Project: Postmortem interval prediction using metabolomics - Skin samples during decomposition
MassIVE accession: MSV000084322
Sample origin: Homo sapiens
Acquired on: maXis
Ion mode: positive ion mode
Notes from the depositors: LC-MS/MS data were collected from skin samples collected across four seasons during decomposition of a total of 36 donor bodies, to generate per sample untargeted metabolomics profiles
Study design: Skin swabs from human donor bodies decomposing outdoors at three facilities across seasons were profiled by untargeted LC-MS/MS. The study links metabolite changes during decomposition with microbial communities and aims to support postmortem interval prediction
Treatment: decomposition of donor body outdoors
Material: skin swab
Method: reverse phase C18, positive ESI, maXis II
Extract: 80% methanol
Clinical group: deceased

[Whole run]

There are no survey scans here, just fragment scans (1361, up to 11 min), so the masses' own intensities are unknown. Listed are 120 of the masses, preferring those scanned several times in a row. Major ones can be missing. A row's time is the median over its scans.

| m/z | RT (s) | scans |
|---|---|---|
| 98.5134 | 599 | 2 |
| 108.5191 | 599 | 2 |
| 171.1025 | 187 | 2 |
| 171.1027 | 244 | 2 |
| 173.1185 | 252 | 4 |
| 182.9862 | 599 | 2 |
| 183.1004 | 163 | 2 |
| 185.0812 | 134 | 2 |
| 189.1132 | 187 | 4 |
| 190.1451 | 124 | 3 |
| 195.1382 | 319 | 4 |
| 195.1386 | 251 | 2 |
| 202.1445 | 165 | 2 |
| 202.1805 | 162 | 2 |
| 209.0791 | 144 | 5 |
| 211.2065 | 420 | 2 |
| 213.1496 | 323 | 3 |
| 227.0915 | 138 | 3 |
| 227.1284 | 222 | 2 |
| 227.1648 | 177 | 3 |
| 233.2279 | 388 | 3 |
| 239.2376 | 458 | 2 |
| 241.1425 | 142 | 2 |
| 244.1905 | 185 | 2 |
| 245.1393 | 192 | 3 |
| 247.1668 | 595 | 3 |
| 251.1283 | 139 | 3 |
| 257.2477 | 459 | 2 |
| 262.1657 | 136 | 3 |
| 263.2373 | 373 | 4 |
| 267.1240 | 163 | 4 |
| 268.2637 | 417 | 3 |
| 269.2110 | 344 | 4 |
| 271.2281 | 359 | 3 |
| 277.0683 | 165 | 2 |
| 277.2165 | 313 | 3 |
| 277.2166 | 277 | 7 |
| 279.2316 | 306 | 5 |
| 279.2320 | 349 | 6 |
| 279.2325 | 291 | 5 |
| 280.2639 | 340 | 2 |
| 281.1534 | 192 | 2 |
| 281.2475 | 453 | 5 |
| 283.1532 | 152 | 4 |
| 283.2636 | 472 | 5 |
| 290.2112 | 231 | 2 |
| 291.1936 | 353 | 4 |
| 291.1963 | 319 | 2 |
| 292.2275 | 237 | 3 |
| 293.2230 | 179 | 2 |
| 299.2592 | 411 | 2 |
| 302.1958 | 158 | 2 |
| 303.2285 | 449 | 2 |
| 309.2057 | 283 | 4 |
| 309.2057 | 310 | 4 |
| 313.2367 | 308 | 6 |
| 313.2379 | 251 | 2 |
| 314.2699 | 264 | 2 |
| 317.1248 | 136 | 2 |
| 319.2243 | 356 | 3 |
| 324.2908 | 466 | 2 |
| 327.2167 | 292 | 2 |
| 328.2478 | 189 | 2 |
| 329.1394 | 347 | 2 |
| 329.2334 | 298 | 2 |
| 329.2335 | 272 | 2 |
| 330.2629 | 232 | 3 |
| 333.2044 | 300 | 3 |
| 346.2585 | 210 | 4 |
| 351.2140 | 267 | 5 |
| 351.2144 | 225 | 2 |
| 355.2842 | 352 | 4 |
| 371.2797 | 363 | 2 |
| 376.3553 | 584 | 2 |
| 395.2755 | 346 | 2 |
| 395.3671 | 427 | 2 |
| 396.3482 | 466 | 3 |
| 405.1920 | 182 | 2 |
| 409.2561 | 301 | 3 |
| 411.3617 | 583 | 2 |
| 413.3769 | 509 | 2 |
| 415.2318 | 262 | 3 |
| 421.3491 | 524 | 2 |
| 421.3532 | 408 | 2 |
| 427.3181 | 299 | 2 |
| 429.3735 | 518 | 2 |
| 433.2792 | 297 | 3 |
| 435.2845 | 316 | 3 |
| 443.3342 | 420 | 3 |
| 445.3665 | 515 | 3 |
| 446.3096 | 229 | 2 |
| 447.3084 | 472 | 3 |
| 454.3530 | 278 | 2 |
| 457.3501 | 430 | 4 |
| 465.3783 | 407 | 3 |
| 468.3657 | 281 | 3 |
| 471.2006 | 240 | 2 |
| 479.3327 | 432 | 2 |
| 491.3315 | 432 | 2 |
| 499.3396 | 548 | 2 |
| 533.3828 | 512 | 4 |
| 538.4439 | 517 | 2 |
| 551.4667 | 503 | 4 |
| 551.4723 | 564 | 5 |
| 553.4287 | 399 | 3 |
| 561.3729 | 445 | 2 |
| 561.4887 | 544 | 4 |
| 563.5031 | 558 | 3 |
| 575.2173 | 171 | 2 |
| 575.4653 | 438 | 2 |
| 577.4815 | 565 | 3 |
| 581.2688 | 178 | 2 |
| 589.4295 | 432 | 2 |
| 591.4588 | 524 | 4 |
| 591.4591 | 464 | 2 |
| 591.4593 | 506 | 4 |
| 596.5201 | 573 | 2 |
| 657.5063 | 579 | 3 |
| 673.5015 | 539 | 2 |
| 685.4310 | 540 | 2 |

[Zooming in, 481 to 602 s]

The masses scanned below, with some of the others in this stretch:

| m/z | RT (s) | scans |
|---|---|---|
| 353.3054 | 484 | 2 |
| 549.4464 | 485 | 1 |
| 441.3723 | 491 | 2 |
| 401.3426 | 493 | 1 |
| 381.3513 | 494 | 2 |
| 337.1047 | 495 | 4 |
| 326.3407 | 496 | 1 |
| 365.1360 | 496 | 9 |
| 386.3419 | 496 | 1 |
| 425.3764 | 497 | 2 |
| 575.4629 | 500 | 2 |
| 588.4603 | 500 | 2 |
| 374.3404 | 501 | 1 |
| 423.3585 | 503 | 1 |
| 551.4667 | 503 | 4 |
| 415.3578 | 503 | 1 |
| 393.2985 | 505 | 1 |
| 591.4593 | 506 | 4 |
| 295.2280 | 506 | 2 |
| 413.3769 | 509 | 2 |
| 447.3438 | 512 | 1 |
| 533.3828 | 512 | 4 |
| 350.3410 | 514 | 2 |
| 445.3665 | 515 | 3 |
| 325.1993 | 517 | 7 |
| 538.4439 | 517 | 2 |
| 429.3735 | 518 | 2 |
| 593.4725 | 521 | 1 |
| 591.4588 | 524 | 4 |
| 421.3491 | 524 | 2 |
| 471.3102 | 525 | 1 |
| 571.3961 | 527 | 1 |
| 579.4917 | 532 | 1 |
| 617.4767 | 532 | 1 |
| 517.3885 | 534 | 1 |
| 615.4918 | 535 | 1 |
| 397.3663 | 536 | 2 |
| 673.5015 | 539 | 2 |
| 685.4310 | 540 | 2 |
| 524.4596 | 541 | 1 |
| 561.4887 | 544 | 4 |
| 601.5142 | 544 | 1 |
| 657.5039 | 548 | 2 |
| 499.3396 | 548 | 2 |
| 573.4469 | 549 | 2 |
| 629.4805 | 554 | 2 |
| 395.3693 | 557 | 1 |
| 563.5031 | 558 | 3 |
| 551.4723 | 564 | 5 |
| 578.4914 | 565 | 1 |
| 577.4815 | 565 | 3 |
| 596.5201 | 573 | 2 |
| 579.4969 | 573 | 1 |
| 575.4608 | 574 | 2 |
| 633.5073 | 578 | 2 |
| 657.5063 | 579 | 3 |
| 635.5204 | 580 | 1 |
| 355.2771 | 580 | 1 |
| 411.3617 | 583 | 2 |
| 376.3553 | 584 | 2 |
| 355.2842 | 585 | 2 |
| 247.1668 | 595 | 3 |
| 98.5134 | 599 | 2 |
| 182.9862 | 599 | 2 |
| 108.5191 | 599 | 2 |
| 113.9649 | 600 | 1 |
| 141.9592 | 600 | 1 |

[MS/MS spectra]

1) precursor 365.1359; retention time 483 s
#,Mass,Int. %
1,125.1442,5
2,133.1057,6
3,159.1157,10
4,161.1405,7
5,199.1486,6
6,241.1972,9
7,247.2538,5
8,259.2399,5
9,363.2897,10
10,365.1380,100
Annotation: Composition C20H22NaO5+; not identified further. Another ion of the same compound would help confirm this.

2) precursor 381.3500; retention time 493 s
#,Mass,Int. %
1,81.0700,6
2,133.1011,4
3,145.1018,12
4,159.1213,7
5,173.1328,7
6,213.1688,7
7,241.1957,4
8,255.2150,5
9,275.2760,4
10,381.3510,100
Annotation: Best ion formula, uncertain: C28H45+.

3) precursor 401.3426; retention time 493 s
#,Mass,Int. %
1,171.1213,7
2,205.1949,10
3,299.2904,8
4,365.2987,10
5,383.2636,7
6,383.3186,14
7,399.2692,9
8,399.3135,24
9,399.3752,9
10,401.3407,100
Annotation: Best ion formula, uncertain: C27H45O2+. A better scan would help confirm this.

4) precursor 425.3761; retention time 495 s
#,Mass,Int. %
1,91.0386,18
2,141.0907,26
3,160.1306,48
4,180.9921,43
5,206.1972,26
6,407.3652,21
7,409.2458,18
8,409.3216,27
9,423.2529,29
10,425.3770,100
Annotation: Composition C30H49O+; not identified further. A better scan would help confirm this. Some main peaks are unassigned, so the spectrum may be mixed.

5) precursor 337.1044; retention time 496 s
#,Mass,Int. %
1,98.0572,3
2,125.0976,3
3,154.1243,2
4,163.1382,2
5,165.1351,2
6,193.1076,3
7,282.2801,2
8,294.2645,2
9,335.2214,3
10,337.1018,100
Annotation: Composition C18H18NaO5+; not identified further. Another ion of the same compound would help confirm this.

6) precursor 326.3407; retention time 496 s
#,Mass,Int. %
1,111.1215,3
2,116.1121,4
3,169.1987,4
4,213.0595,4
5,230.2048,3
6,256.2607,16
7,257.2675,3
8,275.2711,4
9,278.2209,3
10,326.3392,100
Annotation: Best ion formula, uncertain: C21H44NO+.

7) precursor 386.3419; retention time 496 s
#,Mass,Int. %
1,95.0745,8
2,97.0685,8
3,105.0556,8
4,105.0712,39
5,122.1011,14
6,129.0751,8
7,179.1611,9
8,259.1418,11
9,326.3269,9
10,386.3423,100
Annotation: Composition C26H44NO+; not identified further. A better scan would help confirm this.

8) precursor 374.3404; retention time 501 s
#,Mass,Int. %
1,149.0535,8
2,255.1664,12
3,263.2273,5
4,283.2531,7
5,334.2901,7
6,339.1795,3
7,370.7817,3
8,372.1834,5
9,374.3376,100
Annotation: Best ion formula, uncertain: C25H44NO+. A better scan would help confirm this.

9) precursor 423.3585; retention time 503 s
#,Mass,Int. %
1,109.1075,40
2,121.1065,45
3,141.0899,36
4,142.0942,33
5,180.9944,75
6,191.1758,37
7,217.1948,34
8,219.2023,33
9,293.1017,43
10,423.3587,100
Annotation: Best ion formula, uncertain: C30H47O+. A better scan would help confirm this. Some main peaks are unassigned, so the spectrum may be mixed.

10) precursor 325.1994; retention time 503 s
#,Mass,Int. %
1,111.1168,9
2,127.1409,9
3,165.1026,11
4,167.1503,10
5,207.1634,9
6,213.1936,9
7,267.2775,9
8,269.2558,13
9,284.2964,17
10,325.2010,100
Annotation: Best ion formula, uncertain: C18H29O5+. This spectrum alone may not be enough to confirm it.

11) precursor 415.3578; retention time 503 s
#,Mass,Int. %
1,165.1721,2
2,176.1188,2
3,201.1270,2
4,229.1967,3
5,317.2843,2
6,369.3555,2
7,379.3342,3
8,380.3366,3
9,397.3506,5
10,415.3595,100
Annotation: Best ion formula, uncertain: C28H47O2+. A better scan would help confirm this.

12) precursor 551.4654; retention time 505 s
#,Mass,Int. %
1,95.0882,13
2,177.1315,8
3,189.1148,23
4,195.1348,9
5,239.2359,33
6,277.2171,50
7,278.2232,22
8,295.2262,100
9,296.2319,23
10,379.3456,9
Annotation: Likely formula C34H62O5 ([M+H]+, ion C34H63O5+). Estimated probability 0.83.
Peak formulas, by exact mass: 239.2359 = C16H31O+; 277.2171 = C18H29O2+; 295.2262 = C18H31O3+

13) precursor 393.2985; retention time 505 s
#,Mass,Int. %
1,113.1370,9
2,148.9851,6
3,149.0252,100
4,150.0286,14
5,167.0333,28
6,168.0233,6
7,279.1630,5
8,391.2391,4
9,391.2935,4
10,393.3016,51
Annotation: Best ion formula, uncertain: C24H41O4+. A better scan would help confirm this. Some main peaks are unassigned, so the spectrum may be mixed.

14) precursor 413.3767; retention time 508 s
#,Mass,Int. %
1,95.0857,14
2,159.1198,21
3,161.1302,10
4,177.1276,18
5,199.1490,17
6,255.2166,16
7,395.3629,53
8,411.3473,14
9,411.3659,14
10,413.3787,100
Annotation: Composition C29H49O+; not identified further.

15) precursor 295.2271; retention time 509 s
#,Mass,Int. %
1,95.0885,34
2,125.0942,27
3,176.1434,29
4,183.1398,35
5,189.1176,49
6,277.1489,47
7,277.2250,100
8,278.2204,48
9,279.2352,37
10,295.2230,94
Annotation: Unassigned.

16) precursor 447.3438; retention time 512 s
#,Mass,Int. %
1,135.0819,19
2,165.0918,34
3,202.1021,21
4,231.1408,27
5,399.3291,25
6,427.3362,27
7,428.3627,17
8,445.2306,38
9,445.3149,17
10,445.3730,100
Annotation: Losses from the precursor: HF to 427.3362.

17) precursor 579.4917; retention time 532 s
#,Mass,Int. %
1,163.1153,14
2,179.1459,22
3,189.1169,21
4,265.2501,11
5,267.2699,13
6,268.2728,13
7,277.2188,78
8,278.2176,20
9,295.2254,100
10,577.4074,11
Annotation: No confident match or formula.

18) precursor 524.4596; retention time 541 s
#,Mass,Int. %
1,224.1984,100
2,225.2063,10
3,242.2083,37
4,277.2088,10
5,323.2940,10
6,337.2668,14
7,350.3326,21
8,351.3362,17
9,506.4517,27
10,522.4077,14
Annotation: Best ion formula, uncertain: C32H62NO4+. A better scan would help confirm this. Some main peaks are unassigned, so the spectrum may be mixed.

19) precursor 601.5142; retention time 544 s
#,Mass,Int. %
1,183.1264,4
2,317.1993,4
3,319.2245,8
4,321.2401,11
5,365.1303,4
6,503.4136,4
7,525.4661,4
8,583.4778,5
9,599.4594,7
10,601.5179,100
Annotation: No confident match or formula.

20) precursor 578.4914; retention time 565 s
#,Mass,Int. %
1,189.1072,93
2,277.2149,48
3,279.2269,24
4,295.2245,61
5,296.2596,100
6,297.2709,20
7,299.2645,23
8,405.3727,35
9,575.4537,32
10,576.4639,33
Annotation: No annotation.

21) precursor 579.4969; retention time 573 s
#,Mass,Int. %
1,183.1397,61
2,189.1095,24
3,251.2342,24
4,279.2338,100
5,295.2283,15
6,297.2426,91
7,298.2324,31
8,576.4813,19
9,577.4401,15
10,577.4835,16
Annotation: Best ion formula, uncertain: C36H67O5+. Estimated probability 0.63.
Peak formulas, by exact mass: 183.1397 = C11H19O2+; 279.2338 = C18H31O2+; 295.2283 = C18H31O3+; 297.2426 = C18H33O3+

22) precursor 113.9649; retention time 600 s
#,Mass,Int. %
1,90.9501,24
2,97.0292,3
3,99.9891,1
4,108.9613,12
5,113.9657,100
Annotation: Likely iron adduct ion: FeC2H4NO+. A better scan would help confirm this. Estimated probability 0.95.

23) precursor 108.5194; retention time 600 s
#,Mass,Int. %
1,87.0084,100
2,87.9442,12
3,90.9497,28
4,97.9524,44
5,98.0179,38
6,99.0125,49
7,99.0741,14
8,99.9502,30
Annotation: Reads as inorganic or metal-containing ion. A better scan would help confirm this. Estimated probability 0.77.

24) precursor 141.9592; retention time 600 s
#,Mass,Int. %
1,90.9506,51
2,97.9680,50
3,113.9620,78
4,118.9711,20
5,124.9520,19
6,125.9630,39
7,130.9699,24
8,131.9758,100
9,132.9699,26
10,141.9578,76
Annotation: Reads as inorganic or metal-containing ion. A better scan would help confirm this. Estimated probability 0.78.

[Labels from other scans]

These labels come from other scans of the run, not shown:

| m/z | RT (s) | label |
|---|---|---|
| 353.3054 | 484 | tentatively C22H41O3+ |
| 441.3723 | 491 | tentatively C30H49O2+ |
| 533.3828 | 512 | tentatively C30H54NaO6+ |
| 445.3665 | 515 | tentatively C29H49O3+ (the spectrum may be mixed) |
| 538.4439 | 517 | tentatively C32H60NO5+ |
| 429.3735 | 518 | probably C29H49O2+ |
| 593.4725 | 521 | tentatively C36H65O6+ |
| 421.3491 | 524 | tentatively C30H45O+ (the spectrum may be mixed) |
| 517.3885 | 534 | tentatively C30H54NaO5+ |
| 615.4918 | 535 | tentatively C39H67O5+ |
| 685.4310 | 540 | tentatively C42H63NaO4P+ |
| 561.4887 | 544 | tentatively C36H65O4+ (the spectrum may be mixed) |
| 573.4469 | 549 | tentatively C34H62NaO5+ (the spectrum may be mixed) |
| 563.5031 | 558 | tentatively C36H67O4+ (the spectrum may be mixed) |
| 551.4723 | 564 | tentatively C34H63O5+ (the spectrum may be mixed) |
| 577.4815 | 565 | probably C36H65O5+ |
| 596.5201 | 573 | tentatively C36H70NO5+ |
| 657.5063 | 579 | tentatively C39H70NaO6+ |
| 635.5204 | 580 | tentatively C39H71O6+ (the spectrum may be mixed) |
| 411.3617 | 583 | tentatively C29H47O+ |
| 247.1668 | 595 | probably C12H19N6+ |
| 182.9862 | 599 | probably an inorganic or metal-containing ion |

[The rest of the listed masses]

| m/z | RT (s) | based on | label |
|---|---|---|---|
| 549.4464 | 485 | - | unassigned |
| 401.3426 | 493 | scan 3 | tentatively C27H45O2+ |
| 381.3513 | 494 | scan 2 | tentatively C28H45+ |
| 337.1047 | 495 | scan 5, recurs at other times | probably C18H18NaO5+ (perhaps background, or a peak's tail) |
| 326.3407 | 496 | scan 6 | tentatively C21H44NO+ |
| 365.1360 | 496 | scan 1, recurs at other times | probably C20H22NaO5+ (perhaps background, or a peak's tail) |
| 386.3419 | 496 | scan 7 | probably C26H44NO+ |
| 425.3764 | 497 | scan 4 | probably C30H49O+ (the spectrum may be mixed) |
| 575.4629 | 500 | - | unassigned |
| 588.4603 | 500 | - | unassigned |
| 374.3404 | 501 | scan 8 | tentatively C25H44NO+ |
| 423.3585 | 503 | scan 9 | tentatively C30H47O+ (the spectrum may be mixed) |
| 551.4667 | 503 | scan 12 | probably C34H62O5 [M+H]+ |
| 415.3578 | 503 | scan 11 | tentatively C28H47O2+ |
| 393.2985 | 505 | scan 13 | tentatively C24H41O4+ (the spectrum may be mixed) |
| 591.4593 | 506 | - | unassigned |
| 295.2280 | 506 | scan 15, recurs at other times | unassigned (perhaps background, or a peak's tail) |
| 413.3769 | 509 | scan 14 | probably C29H49O+ |
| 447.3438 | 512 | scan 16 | unassigned |
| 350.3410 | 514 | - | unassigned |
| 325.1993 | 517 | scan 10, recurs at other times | tentatively C18H29O5+ (perhaps background, or a peak's tail) |
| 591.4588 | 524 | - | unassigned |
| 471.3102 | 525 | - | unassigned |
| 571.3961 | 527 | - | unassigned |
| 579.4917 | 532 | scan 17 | unassigned |
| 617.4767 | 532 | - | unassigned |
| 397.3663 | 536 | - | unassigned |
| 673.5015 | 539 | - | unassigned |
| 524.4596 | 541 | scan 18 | tentatively C32H62NO4+ (the spectrum may be mixed) |
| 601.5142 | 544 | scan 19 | unassigned |
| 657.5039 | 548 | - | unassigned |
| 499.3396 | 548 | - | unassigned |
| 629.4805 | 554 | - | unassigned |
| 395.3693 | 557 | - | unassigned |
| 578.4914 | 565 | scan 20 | unassigned |
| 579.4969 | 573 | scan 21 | tentatively C36H67O5+ |
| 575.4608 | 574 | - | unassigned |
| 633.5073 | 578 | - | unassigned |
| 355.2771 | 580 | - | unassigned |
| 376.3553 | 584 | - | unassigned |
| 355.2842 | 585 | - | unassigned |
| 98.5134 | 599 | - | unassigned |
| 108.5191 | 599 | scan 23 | probably an inorganic or metal-containing ion |
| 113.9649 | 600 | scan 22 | probably an iron adduct ion |
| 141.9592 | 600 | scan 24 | probably an inorganic or metal-containing ion |